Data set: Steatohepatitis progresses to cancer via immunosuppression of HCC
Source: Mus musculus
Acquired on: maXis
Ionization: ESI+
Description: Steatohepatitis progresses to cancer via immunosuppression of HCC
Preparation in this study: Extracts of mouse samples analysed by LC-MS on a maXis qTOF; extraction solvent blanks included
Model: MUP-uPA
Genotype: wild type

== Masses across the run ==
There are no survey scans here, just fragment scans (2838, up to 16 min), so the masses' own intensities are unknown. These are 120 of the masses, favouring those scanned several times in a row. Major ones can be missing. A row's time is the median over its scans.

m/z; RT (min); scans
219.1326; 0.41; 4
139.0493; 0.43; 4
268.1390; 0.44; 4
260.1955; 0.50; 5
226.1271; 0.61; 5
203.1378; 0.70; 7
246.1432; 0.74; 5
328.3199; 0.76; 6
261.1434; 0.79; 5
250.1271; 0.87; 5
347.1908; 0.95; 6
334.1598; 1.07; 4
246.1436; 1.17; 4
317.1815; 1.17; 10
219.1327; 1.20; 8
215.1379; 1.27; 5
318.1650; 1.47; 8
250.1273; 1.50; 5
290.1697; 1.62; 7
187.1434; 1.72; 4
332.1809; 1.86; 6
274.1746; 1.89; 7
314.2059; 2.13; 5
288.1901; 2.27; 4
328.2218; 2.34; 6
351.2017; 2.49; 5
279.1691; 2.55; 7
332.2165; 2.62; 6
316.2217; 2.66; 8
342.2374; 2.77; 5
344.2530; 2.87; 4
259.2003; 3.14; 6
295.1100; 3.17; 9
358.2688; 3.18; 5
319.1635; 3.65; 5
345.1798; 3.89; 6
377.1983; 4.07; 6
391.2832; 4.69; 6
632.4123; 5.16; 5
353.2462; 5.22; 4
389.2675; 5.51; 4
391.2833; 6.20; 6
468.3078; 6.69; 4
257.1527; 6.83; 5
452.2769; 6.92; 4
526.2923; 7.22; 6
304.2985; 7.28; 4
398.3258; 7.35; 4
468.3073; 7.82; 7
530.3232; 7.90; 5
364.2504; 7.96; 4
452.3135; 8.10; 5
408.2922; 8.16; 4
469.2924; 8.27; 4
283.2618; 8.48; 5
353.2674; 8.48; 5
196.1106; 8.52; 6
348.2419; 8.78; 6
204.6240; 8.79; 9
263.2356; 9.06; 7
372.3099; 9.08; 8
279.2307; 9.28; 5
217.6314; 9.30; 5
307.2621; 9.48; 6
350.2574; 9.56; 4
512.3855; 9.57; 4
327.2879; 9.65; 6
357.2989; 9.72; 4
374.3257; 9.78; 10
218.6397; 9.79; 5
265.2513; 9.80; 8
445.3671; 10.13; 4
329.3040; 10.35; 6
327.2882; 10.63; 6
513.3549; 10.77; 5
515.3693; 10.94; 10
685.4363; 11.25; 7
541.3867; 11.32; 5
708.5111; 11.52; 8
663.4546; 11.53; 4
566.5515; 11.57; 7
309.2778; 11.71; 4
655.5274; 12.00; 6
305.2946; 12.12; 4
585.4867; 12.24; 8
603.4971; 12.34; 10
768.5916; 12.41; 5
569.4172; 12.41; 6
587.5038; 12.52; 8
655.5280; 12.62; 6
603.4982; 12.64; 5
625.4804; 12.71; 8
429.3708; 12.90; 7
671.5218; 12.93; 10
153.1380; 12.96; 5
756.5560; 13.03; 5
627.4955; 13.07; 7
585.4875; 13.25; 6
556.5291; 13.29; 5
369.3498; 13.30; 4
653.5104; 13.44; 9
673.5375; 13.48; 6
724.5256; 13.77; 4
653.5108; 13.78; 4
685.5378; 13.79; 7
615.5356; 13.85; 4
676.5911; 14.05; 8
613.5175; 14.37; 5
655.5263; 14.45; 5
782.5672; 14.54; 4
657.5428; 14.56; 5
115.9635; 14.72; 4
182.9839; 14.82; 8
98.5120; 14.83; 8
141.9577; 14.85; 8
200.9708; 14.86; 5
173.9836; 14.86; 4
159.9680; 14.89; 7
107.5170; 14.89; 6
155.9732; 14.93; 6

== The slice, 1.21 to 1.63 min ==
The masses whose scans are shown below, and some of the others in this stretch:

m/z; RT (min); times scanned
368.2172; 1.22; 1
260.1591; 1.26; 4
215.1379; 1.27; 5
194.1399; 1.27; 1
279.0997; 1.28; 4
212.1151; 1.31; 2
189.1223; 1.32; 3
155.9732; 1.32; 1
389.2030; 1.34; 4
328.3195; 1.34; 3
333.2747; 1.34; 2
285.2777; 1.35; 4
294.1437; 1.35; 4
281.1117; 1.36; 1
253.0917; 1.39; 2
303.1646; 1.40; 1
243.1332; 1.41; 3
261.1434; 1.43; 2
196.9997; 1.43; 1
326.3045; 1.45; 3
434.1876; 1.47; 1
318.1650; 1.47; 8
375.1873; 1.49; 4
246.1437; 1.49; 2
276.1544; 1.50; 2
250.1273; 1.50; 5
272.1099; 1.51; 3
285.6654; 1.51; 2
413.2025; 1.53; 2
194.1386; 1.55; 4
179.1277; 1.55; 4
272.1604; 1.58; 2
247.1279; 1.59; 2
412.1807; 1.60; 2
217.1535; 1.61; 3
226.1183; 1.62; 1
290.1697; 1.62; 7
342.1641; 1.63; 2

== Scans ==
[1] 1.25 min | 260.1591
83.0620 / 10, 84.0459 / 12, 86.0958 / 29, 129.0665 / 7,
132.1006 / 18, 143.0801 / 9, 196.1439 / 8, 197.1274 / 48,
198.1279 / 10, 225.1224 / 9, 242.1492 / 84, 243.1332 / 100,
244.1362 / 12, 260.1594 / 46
Ion C11H22N3O4+, likely [M+H]+ of C11H21N3O4; structure open. Confidence 0.98. Likely class: Carboxylic acids and derivatives.
Peaks: m/z 86.0958 C5H12N+ loss of C6H10N2O4 | m/z 129.0665 C5H9N2O2+ loss of C6H13NO2 | m/z 132.1006 C6H14NO2+ loss of C5H8N2O2 | m/z 143.0801 C6H11N2O2+ loss of C5H11NO2 | m/z 196.1439 C10H18N3O+ loss of CH2O2 + H2O | m/z 197.1274 C10H17N2O2+ loss of CH5NO2 | m/z 225.1224 C11H17N2O3+ loss of H2O + NH3 | m/z 242.1492 C11H20N3O3+ loss of H2O | m/z 243.1332 C11H19N2O4+ loss of NH3 | m/z 260.1594 C11H22N3O4+ precursor

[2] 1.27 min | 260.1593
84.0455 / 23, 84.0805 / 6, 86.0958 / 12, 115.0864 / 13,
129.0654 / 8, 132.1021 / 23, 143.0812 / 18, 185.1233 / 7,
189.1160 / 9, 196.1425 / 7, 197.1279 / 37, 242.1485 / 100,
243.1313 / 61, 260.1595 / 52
Ion C11H22N3O4+, likely [M+H]+ of C11H21N3O4; structure open. Confidence 0.97. Likely class: Carboxylic acids and derivatives.
Peaks: m/z 84.0455 C4H6NO+ loss of C7H16N2O3 | m/z 84.0805 C5H10N+ loss of C6H12N2O4 | m/z 86.0958 C5H12N+ loss of C6H10N2O4 | m/z 115.0864 C5H11N2O+ loss of C6H11NO3 | m/z 129.0654 C5H9N2O2+ loss of C6H13NO2 | m/z 132.1021 C6H14NO2+ loss of C5H8N2O2 | m/z 143.0812 C6H11N2O2+ loss of C5H11NO2 | m/z 196.1425 C10H18N3O+ loss of CH2O2 + H2O | m/z 197.1279 C10H17N2O2+ loss of CH5NO2 | m/z 242.1485 C11H20N3O3+ loss of H2O | m/z 243.1313 C11H19N2O4+ loss of NH3 | m/z 260.1595 C11H22N3O4+ precursor

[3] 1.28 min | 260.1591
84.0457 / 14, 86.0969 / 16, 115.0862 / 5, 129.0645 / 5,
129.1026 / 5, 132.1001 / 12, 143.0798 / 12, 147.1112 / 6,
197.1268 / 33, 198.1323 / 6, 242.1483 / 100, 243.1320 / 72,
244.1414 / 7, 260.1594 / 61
Ion C11H22N3O4+, likely [M+H]+ of C11H21N3O4; structure open. Confidence 0.98. Likely class: Carboxylic acids and derivatives.
Peaks: m/z 86.0969 C5H12N+ loss of C6H10N2O4 | m/z 115.0862 C5H11N2O+ loss of C6H11NO3 | m/z 129.0645 C5H9N2O2+ loss of C6H13NO2 | m/z 129.1026 C6H13N2O+ loss of C5H9NO3 | m/z 132.1001 C6H14NO2+ loss of C5H8N2O2 | m/z 143.0798 C6H11N2O2+ loss of C5H11NO2 | m/z 147.1112 C6H15N2O2+ loss of C5H7NO2 | m/z 197.1268 C10H17N2O2+ loss of CH5NO2 | m/z 242.1483 C11H20N3O3+ loss of H2O | m/z 243.1320 C11H19N2O4+ loss of NH3 | m/z 260.1594 C11H22N3O4+ precursor

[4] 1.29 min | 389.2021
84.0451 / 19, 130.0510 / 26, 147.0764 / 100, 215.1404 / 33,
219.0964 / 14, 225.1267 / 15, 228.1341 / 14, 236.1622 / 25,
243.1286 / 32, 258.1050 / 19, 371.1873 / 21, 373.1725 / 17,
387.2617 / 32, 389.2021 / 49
Ion C16H29N4O7+, likely [M+H]+ of C16H28N4O7; structure open. A better scan would help confirm this. Confidence 0.72.
Possible structures for C16H28N4O7 [M+H]+ (probability): Leu-Glu-Gln, CC(C)CC(N)C(=O)NC(CCC(=O)O)C(=O)NC(CCC(N)=O)C(=O)O 10% | Ile-Glu-Gln, CCC(C)C(N)C(=O)NC(CCC(=O)O)C(=O)NC(CCC(N)=O)C(=O)O 7% | not listed 83%
Peaks: m/z 84.0451 C4H6NO+ | m/z 147.0764 C5H11N2O3+ | m/z 219.0964 C8H15N2O5+ loss of C8H14N2O2 | m/z 228.1341 C10H18N3O3+ loss of C6H11NO4 | m/z 243.1286 C6H19N4O6+ loss of C10H10O | m/z 258.1050 C10H16N3O5+ loss of C6H13NO2 | m/z 373.1725 C15H25N4O7+ loss of CH4 | m/z 389.2021 C16H29N4O7+ precursor

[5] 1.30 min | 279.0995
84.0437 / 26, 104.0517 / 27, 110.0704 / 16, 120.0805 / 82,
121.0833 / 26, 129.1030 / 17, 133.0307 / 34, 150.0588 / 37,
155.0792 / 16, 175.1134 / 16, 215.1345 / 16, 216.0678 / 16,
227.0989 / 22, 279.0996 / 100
[M+H]+ of C10H18N2O5S, probably gamma-Glutamylmethionine, CSCCC(NC(=O)CCC(N)C(=O)O)C(=O)O. Confidence 0.73. Likely class: Carboxylic acids and derivatives. A better scan would help confirm this.
Possible structures for C10H18N2O5S [M+H]+ (probability): gamma-Glutamylmethionine, CSCCC(NC(=O)CCC(N)C(=O)O)C(=O)O 73% | not listed 27%
Peaks: m/z 84.0437 C4H6NO+ loss of C6H13NO4S | m/z 104.0517 C4H10NS+ loss of C6H9NO5 | m/z 120.0805 C8H10N+ | m/z 129.1030 C6H13N2O+ loss of C4H6O4S | m/z 133.0307 C5H9O2S+ loss of C5H10N2O3 | m/z 150.0588 C5H12NO2S+ loss of C5H7NO3 | m/z 175.1134 C9H19OS+ loss of CN2O4 | m/z 216.0678 C9H14NO3S+ loss of CH5NO2 | m/z 279.0996 C10H19N2O5S+ precursor

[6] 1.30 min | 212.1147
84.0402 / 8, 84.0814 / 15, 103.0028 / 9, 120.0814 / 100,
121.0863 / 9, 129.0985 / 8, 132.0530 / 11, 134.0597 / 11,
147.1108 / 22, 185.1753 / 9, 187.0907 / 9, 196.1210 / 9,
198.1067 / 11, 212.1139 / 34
Low-mass fragments fit 147.1108 C6H15N2O2+, 84.0814 C5H10N+. No confident formula. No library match.

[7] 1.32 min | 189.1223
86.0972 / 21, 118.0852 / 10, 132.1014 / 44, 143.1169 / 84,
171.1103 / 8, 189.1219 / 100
Ion formula C8H17N2O3+; adduct and structure open. Confidence 1.00. Likely class: Carboxylic acids and derivatives.
Peaks: m/z 86.0972 C5H12N+ loss of C3H5NO3 | m/z 118.0852 C5H12NO2+ loss of C3H5NO | m/z 132.1014 C6H14NO2+ loss of C2H3NO | m/z 143.1169 C7H15N2O+ loss of CH2O2 | m/z 189.1219 C8H17N2O3+ precursor

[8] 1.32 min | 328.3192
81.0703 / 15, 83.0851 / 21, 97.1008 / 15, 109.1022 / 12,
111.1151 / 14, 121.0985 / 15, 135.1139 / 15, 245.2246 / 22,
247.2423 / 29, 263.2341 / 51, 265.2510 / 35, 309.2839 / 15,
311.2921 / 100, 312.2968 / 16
Ion C20H42NO2+, likely [M+NH4]+ of C20H38O2; structure open. Confidence 0.85.
Peaks: m/z 81.0703 C6H9+ | m/z 83.0851 C6H11+ | m/z 97.1008 C7H13+ | m/z 109.1022 C8H13+ | m/z 111.1151 C8H15+ | m/z 247.2423 C18H31+ | m/z 265.2510 C18H33O+ | m/z 311.2921 C20H39O2+ loss of NH3

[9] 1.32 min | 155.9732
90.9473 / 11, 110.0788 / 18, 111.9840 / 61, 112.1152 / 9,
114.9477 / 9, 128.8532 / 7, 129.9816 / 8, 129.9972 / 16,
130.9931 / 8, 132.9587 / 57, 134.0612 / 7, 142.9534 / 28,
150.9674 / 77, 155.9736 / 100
Likely inorganic or metal-containing ion. Confidence 0.80.

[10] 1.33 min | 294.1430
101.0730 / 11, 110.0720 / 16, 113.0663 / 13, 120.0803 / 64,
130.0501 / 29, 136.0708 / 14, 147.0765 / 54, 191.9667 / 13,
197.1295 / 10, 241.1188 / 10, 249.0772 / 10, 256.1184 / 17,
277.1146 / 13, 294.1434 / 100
[M+H]+ of C14H19N3O4; a weak lead is Phe-Gln, NC(=O)CCC(NC(=O)C(N)Cc1ccccc1)C(=O)O or something close to it. Confidence 0.58.
Possible structures for C14H19N3O4 [M+H]+ (probability): Phe-Gln, NC(=O)CCC(NC(=O)C(N)Cc1ccccc1)C(=O)O 34% | not listed 66%
Peaks: m/z 120.0803 C8H10N+ loss of C6H10N2O4 | m/z 130.0501 C5H8NO3+ loss of C9H12N2O | m/z 136.0708 C3H10N3O3+ loss of C11H10O | m/z 147.0765 C5H11N2O3+ loss of C9H9NO | m/z 197.1295 C10H17N2O2+ loss of C4H3NO2 | m/z 241.1188 C11H17N2O4+ loss of C3H3N | m/z 277.1146 C14H17N2O4+ loss of NH3 | m/z 294.1434 C14H20N3O4+ precursor

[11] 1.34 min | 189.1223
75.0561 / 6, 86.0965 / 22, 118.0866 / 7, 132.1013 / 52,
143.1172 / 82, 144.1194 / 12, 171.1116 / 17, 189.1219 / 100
Ion formula C8H17N2O3+; adduct and structure open. Confidence 1.00. Likely class: Carboxylic acids and derivatives.
Peaks: m/z 75.0561 C2H7N2O+ loss of C6H10O2 | m/z 86.0965 C5H12N+ loss of C3H5NO3 | m/z 118.0866 C5H12NO2+ loss of C3H5NO | m/z 132.1013 C6H14NO2+ loss of C2H3NO | m/z 143.1172 C7H15N2O+ loss of CH2O2 | m/z 171.1116 C8H15N2O2+ loss of H2O | m/z 189.1219 C8H17N2O3+ precursor

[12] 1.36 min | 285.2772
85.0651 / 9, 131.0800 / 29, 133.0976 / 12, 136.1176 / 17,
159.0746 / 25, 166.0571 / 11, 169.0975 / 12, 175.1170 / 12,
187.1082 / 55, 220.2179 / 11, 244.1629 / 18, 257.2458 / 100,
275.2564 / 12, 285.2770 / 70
[M+H]+ of C18H36O2; a weak lead is ethyl hexadecanoate, CCCCCCCCCCCCCCCC(=O)OCC or something close to it.

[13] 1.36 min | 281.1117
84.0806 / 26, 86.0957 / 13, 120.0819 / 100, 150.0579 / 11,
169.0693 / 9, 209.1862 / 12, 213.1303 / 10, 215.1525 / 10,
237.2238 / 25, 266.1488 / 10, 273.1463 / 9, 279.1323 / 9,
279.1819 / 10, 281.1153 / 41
Tentative composition C13H17N2O5+. A better scan would help confirm this. Confidence 0.73.
Possible structures for C13H16N2O5 [M+H]+ (probability): H-phe-asp-oh, NC(Cc1ccccc1)C(=O)NC(CC(=O)O)C(=O)O 27% | Asp-Phe, NC(CC(=O)O)C(=O)NC(Cc1ccccc1)C(=O)O 6% | not listed 67%
Peaks: m/z 84.0806 C5H10N+ loss of C8H7NO5 | m/z 86.0957 C5H12N+ loss of C8H5NO5 | m/z 120.0819 C8H10N+ loss of C5H7NO5 | m/z 281.1153 C13H17N2O5+ precursor

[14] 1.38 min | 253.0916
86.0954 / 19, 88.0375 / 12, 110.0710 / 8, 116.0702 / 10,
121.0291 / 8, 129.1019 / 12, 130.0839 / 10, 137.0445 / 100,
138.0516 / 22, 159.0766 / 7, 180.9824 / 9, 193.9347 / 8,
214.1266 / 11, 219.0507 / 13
Ion C10H13N4O4+, likely [M+H]+ of C10H12N4O4; structure open. A better scan would help confirm this. Confidence 0.93.
Possible structures for C10H12N4O4 [M+H]+ (probability): Deoxyinosine, O=c1[nH]cnc2c1ncn2C1CC(O)C(CO)O1 14% | not listed 86%
Peaks: m/z 110.0710 C5H8N3+ loss of C5H5NO4 | m/z 116.0702 C5H10NO2+ loss of C5H3N3O2 | m/z 121.0291 C7H5O2+ loss of C3H8N4O2 | m/z 137.0445 C5H5N4O+ loss of C5H8O3 | m/z 159.0766 C6H11N2O3+ loss of C4H2N2O | m/z 219.0507 C9H7N4O3+

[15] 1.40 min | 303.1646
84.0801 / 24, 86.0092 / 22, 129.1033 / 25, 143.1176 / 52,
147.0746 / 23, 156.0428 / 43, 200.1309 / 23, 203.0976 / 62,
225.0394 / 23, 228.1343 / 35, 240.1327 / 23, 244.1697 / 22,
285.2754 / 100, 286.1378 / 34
Neutral losses: NH3 to 286.1378, C2H5NO2 to 228.1343. Low-mass fragments fit 147.0746 C5H11N2O3+, 129.1033 C6H13N2O+, 84.0801 C5H10N+. Possible markers: 84.0801 (lysine or pipecolate immonium). No confident formula. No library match.

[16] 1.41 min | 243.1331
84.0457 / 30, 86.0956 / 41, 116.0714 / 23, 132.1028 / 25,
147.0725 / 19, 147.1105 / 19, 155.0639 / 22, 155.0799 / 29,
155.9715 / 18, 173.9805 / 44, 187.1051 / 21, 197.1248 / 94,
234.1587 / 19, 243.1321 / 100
Ion C11H19N2O4+, likely [M+H]+ of C11H18N2O4; structure open.

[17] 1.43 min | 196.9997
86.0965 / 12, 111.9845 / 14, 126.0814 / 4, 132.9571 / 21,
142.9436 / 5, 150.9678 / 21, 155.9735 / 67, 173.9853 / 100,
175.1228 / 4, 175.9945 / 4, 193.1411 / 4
Likely inorganic or metal-containing ion. Confidence 0.80.

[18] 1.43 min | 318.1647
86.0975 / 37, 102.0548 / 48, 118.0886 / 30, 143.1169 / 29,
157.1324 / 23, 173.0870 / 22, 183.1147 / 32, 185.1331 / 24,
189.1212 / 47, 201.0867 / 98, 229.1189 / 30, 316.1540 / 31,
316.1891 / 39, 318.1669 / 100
Tentative composition C13H24N3O6+. Confidence 0.53.
Peaks: m/z 86.0975 C5H12N+ | m/z 102.0548 C4H8NO2+ | m/z 143.1169 C7H15N2O+ loss of C6H9NO5 | m/z 157.1324 C8H17N2O+ loss of C5H7NO5 | m/z 189.1212 C8H17N2O3+ loss of C5H7NO3 | m/z 201.0867 C8H13N2O4+ loss of C5H11NO2 | m/z 229.1189 C10H17N2O4+ loss of C3H7NO2 | m/z 318.1669 C13H24N3O6+ precursor

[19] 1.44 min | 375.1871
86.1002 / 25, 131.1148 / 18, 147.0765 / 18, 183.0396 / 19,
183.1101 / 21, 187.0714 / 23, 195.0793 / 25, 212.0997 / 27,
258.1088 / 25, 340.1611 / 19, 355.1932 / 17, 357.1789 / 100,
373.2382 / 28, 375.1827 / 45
Ion C15H27N4O7+, likely [M+H]+ of C15H26N4O7; structure open. A better scan would help confirm this. Confidence 0.93.
Possible structures for C15H26N4O7 [M+H]+ (probability): Gln-Glu-Val, CC(C)C(NC(=O)C(CCC(=O)O)NC(=O)C(N)CCC(N)=O)C(=O)O 31% | Glu-Gln-Val, CC(C)C(NC(=O)C(CCC(N)=O)NC(=O)C(N)CCC(=O)O)C(=O)O 8% | not listed 61%
Peaks: m/z 147.0765 C5H11N2O3+ | m/z 183.0396 C7H7N2O4+ loss of C8H20N2O3 | m/z 187.0714 C7H11N2O4+ loss of C8H16N2O3 | m/z 357.1789 C15H25N4O6+ loss of H2O | m/z 375.1827 C15H27N4O7+ precursor

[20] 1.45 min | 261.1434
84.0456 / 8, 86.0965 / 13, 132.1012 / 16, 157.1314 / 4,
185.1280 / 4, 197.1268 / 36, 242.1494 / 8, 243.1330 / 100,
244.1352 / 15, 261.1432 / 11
[M+H]+ of C11H20N2O5; a weak lead is Glu-Leu, CC(C)CC(NC(=O)C(N)CCC(=O)O)C(=O)O or something close to it. Confidence 0.50.
Possible structures for C11H20N2O5 [M+H]+ (probability): Glu-Leu, CC(C)CC(NC(=O)C(N)CCC(=O)O)C(=O)O 18% | glutamylisoleucine, CCC(C)C(NC(=O)C(N)CCC(=O)O)C(=O)O 14% | gamma-Glutamylleucine, CC(C)CC(NC(=O)CCC(N)C(=O)O)C(=O)O 5% | not listed 63%
Peaks: m/z 84.0456 C4H6NO+ loss of C7H15NO4 | m/z 86.0965 C5H12N+ loss of C6H9NO5 | m/z 132.1012 C6H14NO2+ loss of C5H7NO3 | m/z 157.1314 C8H17N2O+ loss of C3H4O4 | m/z 185.1280 C9H17N2O2+ loss of C2H4O3 | m/z 197.1268 C10H17N2O2+ loss of CH2O2 + H2O | m/z 243.1330 C11H19N2O4+ loss of H2O | m/z 261.1432 C11H21N2O5+ precursor

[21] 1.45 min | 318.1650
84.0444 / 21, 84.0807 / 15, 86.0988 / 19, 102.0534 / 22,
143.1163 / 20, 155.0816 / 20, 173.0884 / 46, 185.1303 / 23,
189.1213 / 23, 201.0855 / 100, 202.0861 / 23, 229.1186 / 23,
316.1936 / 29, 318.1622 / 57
Ion C13H24N3O6+, likely [M+H]+ of C13H23N3O6; structure open. A better scan would help confirm this. Confidence 0.93.
Peaks: m/z 84.0444 C4H6NO+ | m/z 84.0807 C5H10N+ | m/z 102.0534 C4H8NO2+ | m/z 143.1163 C7H15N2O+ loss of C6H9NO5 | m/z 155.0816 C7H11N2O2+ loss of C6H13NO4 | m/z 189.1213 C8H17N2O3+ loss of C5H7NO3 | m/z 201.0855 C8H13N2O4+ loss of C5H11NO2 | m/z 229.1186 C10H17N2O4+ loss of C3H7NO2 | m/z 318.1622 C13H24N3O6+ precursor

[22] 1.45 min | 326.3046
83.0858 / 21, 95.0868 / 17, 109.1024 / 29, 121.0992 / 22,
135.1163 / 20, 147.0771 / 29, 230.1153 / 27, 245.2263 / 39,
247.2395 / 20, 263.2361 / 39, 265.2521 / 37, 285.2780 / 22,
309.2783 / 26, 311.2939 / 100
Ion formula C20H40NO2+; adduct and structure open. Confidence 0.95.
Peaks: m/z 83.0858 C6H11+ | m/z 121.0992 C9H13+ | m/z 135.1163 C10H15+ | m/z 245.2263 C18H29+ | m/z 247.2395 C18H31+ | m/z 263.2361 C18H31O+ | m/z 265.2521 C18H33O+ loss of C2H7NO | m/z 285.2780 C18H37O2+ loss of C2H3N | m/z 309.2783 C20H37O2+ loss of NH3

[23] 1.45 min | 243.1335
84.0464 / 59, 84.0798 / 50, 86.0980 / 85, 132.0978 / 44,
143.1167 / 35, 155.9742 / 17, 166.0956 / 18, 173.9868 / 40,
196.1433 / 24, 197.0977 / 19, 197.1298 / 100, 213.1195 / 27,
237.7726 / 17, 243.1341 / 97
Ion C11H19N2O4+, likely [M+H]+ of C11H18N2O4; structure open.

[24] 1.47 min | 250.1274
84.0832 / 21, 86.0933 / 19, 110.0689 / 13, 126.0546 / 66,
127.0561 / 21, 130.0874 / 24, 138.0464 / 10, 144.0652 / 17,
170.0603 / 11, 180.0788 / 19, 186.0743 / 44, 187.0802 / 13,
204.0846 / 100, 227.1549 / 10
[M+H]+ of C10H19NO6; best candidate, uncertain: CCOC1OC(CO)C(O)C(O)C1NC(C)=O. Confidence 0.61. Likely class: Organooxygen compounds. A better scan would help confirm this.
Possible structures for C10H19NO6 [M+H]+ (probability): CCOC1OC(CO)C(O)C(O)C1NC(C)=O 61% | COC1OC(CO)C(O)C(OC)C1NC(C)=O 3% | not listed 36%
Peaks: m/z 126.0546 C6H8NO2+ | m/z 144.0652 C6H10NO3+ loss of C4H10O3 | m/z 186.0743 C8H12NO4+ | m/z 204.0846 C8H14NO5+ loss of C2H6O

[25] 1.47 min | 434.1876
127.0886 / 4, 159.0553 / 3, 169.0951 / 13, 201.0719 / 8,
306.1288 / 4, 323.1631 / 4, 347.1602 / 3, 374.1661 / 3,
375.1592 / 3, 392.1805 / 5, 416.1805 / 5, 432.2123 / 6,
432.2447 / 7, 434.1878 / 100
Ion C17H32N5O4S2+, likely [M+H]+ of C17H31N5O4S2; structure open. A better scan would help confirm this. Confidence 0.81.
Peaks: m/z 159.0553 C9H7N2O+ | m/z 201.0719 C13H13S+ | m/z 374.1661 C15H28N5O2S2+ loss of C2H4O2 | m/z 392.1805 C15H30N5O3S2+ loss of C2H2O | m/z 416.1805 C17H30N5O3S2+ loss of H2O | m/z 434.1878 C17H32N5O4S2+ precursor

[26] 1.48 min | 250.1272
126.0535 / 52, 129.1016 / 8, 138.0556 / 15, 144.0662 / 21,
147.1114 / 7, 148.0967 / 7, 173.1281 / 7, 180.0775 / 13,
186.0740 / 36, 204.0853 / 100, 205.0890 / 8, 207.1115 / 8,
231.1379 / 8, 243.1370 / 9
Ion formula C10H20NO6+; adduct and structure open. Confidence 1.00. Likely class: Organooxygen compounds.
Peaks: m/z 126.0535 C6H8NO2+ | m/z 138.0556 C7H8NO2+ | m/z 144.0662 C6H10NO3+ loss of C4H10O3 | m/z 148.0967 C6H14NO3+ loss of C4H6O3 | m/z 186.0740 C8H12NO4+ | m/z 204.0853 C8H14NO5+ loss of C2H6O

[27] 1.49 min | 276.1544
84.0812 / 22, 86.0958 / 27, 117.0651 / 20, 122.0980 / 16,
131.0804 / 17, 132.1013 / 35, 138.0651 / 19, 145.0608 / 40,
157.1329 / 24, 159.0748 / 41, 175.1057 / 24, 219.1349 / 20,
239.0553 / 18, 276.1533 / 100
Ion C11H22N3O5+, likely [M+H]+ of C11H21N3O5; structure open. Confidence 0.88. Likely class: Carboxylic acids and derivatives. A better scan would help confirm this.
Possible structures for C11H21N3O5 [M+H]+ (probability): Ser-Gly-Ile, CCC(C)C(NC(=O)CNC(=O)C(N)CO)C(=O)O 9% | Ser-Gly-Leu, CC(C)CC(NC(=O)CNC(=O)C(N)CO)C(=O)O 6% | not listed 85%
Peaks: m/z 84.0812 C5H10N+ loss of C6H12N2O5 | m/z 86.0958 C5H12N+ loss of C6H10N2O5 | m/z 117.0651 C4H9N2O2+ loss of C7H13NO3 | m/z 131.0804 C5H11N2O2+ loss of C6H11NO3 | m/z 132.1013 C6H14NO2+ loss of C5H8N2O3 | m/z 138.0651 C6H8N3O+ | m/z 145.0608 C5H9N2O3+ loss of C6H13NO2 | m/z 157.1329 C8H17N2O+ loss of C3H5NO4 | m/z 159.0748 C6H11N2O3+ loss of C5H11NO2 | m/z 175.1057 C7H15N2O3+ loss of C4H7NO2 | m/z 219.1349 C9H19N2O4+ loss of C2H3NO | m/z 276.1533 C11H22N3O5+ precursor

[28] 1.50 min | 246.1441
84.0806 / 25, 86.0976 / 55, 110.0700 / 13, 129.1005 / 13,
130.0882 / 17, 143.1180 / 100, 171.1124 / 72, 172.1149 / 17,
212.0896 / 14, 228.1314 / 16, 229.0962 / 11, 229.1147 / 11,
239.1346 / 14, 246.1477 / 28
Ion C10H20N3O4+, likely [M+H]+ of C10H19N3O4; structure open. Confidence 0.96. Likely class: Carboxylic acids and derivatives.
Peaks: m/z 84.0806 C5H10N+ loss of C5H10N2O4 | m/z 86.0976 C5H12N+ loss of C5H8N2O4 | m/z 110.0700 C5H8N3+ loss of C5H12O4 | m/z 129.1005 C6H13N2O+ loss of C4H7NO3 | m/z 143.1180 C7H15N2O+ loss of C3H5NO3 | m/z 171.1124 C8H15N2O2+ loss of C2H5NO2 | m/z 228.1314 C10H18N3O3+ loss of H2O

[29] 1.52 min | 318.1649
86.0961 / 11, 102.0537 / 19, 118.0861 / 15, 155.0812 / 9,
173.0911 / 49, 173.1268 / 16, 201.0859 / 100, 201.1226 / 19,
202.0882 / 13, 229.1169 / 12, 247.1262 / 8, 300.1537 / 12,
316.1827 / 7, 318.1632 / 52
Ion C13H24N3O6+, likely [M+H]+ of C13H23N3O6; structure open. Confidence 0.98.
Peaks: m/z 86.0961 C5H12N+ | m/z 102.0537 C4H8NO2+ | m/z 118.0861 C5H12NO2+ | m/z 155.0812 C7H11N2O2+ loss of C6H13NO4 | m/z 173.0911 C7H13N2O3+ loss of C6H11NO3 | m/z 173.1268 C8H17N2O2+ loss of C5H7NO4 | m/z 201.0859 C8H13N2O4+ loss of C5H11NO2 | m/z 201.1226 C9H17N2O3+ loss of C4H7NO3 | m/z 229.1169 C10H17N2O4+ loss of C3H7NO2 | m/z 247.1262 C10H19N2O5+ loss of C3H5NO | m/z 300.1537 C13H22N3O5+ loss of H2O | m/z 318.1632 C13H24N3O6+ precursor

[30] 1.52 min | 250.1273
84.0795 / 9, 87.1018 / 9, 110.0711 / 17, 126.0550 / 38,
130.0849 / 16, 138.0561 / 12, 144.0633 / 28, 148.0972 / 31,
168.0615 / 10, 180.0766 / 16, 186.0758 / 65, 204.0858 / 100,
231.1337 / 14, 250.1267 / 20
Ion C10H20NO6+, likely [M+H]+ of C10H19NO6; structure open. A better scan would help confirm this. Confidence 0.79.
Possible structures for C10H19NO6 [M+H]+ (probability): CCOC1OC(CO)C(O)C(O)C1NC(C)=O 25% | COC1OC(CO)C(O)C(OC)C1NC(C)=O 12% | not listed 63%
Peaks: m/z 84.0795 C5H10N+ loss of C5H10O6 | m/z 126.0550 C6H8NO2+ | m/z 130.0849 C6H12NO2+ loss of C4H8O4 | m/z 148.0972 C6H14NO3+ loss of C4H6O3 | m/z 186.0758 C8H12NO4+ | m/z 204.0858 C8H14NO5+ loss of C2H6O | m/z 250.1267 C10H20NO6+ precursor

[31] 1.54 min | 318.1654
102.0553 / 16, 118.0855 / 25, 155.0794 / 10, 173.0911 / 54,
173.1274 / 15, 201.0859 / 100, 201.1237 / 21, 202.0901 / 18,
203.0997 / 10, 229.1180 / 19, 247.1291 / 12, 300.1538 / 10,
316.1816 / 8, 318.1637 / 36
Ion C13H24N3O6+, likely [M+H]+ of C13H23N3O6; structure open. Confidence 0.98.
Peaks: m/z 102.0553 C4H8NO2+ | m/z 118.0855 C5H12NO2+ | m/z 155.0794 C7H11N2O2+ loss of C6H13NO4 | m/z 173.0911 C7H13N2O3+ loss of C6H11NO3 | m/z 173.1274 C8H17N2O2+ loss of C5H7NO4 | m/z 201.0859 C8H13N2O4+ loss of C5H11NO2 | m/z 201.1237 C9H17N2O3+ loss of C4H7NO3 | m/z 229.1180 C10H17N2O4+ loss of C3H7NO2 | m/z 247.1291 C10H19N2O5+ loss of C3H5NO | m/z 300.1538 C13H22N3O5+ loss of H2O | m/z 318.1637 C13H24N3O6+ precursor

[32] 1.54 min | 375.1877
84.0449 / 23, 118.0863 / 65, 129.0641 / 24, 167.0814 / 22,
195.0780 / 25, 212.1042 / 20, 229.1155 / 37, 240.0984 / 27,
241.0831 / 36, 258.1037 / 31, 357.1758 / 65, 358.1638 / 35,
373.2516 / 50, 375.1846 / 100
Ion C15H27N4O7+, likely [M+H]+ of C15H26N4O7; structure open. Confidence 0.92.
Possible structures for C15H26N4O7 [M+H]+ (probability): Gln-Glu-Val, CC(C)C(NC(=O)C(CCC(=O)O)NC(=O)C(N)CCC(N)=O)C(=O)O 34% | Glu-Gln-Val, CC(C)C(NC(=O)C(CCC(N)=O)NC(=O)C(N)CCC(=O)O)C(=O)O 9% | not listed 57%
Peaks: m/z 84.0449 C4H6NO+ | m/z 118.0863 C5H12NO2+ | m/z 129.0641 C5H9N2O2+ | m/z 167.0814 C8H11N2O2+ | m/z 357.1758 C15H25N4O6+ loss of H2O | m/z 375.1846 C15H27N4O7+ precursor

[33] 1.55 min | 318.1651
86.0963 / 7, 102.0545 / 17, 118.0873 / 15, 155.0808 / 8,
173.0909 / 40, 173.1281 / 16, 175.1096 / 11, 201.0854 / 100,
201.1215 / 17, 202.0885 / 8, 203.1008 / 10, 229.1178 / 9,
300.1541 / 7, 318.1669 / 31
Ion C13H24N3O6+, likely [M+H]+ of C13H23N3O6; structure open. Confidence 0.98.
Peaks: m/z 86.0963 C5H12N+ | m/z 102.0545 C4H8NO2+ | m/z 118.0873 C5H12NO2+ | m/z 155.0808 C7H11N2O2+ loss of C6H13NO4 | m/z 173.0909 C7H13N2O3+ loss of C6H11NO3 | m/z 173.1281 C8H17N2O2+ loss of C5H7NO4 | m/z 201.0854 C8H13N2O4+ loss of C5H11NO2 | m/z 201.1215 C9H17N2O3+ loss of C4H7NO3 | m/z 203.1008 C8H15N2O4+ loss of C5H9NO2 | m/z 229.1178 C10H17N2O4+ loss of C3H7NO2 | m/z 300.1541 C13H22N3O5+ loss of H2O | m/z 318.1669 C13H24N3O6+ precursor

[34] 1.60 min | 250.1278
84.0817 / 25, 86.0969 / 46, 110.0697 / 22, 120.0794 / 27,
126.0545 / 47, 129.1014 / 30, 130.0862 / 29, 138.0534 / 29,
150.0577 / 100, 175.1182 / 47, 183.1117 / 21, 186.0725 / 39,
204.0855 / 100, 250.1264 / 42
Ion C10H20NO6+, likely [M+H]+ of C10H19NO6; structure open. A better scan would help confirm this. Confidence 0.77.
Possible structures for C10H19NO6 [M+H]+ (probability): CCOC1OC(CO)C(O)C(O)C1NC(C)=O 15% | COC1OC(CO)C(O)C(OC)C1NC(C)=O 6% | not listed 79%
Peaks: m/z 84.0817 C5H10N+ loss of C5H10O6 | m/z 86.0969 C5H12N+ loss of C5H8O6 | m/z 120.0794 C8H10N+ | m/z 126.0545 C6H8NO2+ | m/z 130.0862 C6H12NO2+ loss of C4H8O4 | m/z 138.0534 C7H8NO2+ | m/z 204.0855 C8H14NO5+ loss of C2H6O | m/z 250.1264 C10H20NO6+ precursor

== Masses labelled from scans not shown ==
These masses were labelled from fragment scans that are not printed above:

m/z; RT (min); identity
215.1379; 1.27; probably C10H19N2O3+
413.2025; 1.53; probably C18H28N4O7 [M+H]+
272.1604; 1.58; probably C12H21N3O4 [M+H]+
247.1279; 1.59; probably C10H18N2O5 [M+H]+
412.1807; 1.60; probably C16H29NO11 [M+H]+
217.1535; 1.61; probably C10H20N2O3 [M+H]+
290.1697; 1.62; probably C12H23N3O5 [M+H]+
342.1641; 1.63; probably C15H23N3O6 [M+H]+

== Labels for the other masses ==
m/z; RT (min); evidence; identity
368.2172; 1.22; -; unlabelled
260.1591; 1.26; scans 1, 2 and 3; probably C11H21N3O4 [M+H]+
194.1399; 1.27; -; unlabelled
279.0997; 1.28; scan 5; likely gamma-Glutamylmethionine, C10H18N2O5S [M+H]+
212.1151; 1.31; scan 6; unlabelled
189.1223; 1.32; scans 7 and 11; C8H17N2O3+
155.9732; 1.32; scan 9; probably an inorganic or metal-containing ion
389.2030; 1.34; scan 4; probably C16H28N4O7 [M+H]+
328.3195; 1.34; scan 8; probably C20H38O2 [M+NH4]+
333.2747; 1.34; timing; probably [M+Na]+ of the molecule that gives 328.3195 (C20H38O2)
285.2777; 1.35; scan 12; tentatively ethyl hexadecanoate or an isomer, C18H36O2 [M+H]+
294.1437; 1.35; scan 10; tentatively Phe-Gln or an isomer, C14H19N3O4 [M+H]+
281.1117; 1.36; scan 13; tentatively C13H17N2O5+
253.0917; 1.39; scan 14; probably C10H12N4O4 [M+H]+
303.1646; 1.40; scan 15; unlabelled
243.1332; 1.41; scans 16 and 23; probably C11H18N2O4 [M+H]+
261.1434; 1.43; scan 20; tentatively Glu-Leu or an isomer, C11H20N2O5 [M+H]+
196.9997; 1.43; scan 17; probably an inorganic or metal-containing ion
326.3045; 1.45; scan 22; C20H40NO2+
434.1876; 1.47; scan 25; probably C17H31N5O4S2 [M+H]+
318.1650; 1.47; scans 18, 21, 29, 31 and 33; probably C13H23N3O6 [M+H]+
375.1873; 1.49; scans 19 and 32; probably C15H26N4O7 [M+H]+
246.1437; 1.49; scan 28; probably C10H19N3O4 [M+H]+
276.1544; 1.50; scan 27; probably C11H21N3O5 [M+H]+
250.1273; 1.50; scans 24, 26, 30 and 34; tentatively CCOC1OC(CO)C(O)C(O)C1NC(C)=O, C10H19NO6 [M+H]+
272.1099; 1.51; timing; probably [M+Na]+ of the molecule that gives 250.1273 (tentatively CCOC1OC(CO)C(O)C(O)C1NC(C)=O)
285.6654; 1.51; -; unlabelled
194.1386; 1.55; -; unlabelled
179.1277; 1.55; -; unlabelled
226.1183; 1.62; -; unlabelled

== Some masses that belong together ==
- At 1.34 min, 2 masses probably come from one molecule, C20H38O2: 328.3195 [M+NH4]+ and 333.2747 [M+Na]+.
- At 1.50 min, 2 masses probably come from one molecule, tentatively CCOC1OC(CO)C(O)C(O)C1NC(C)=O (C10H19NO6): 250.1273 [M+H]+ and 272.1099 [M+Na]+.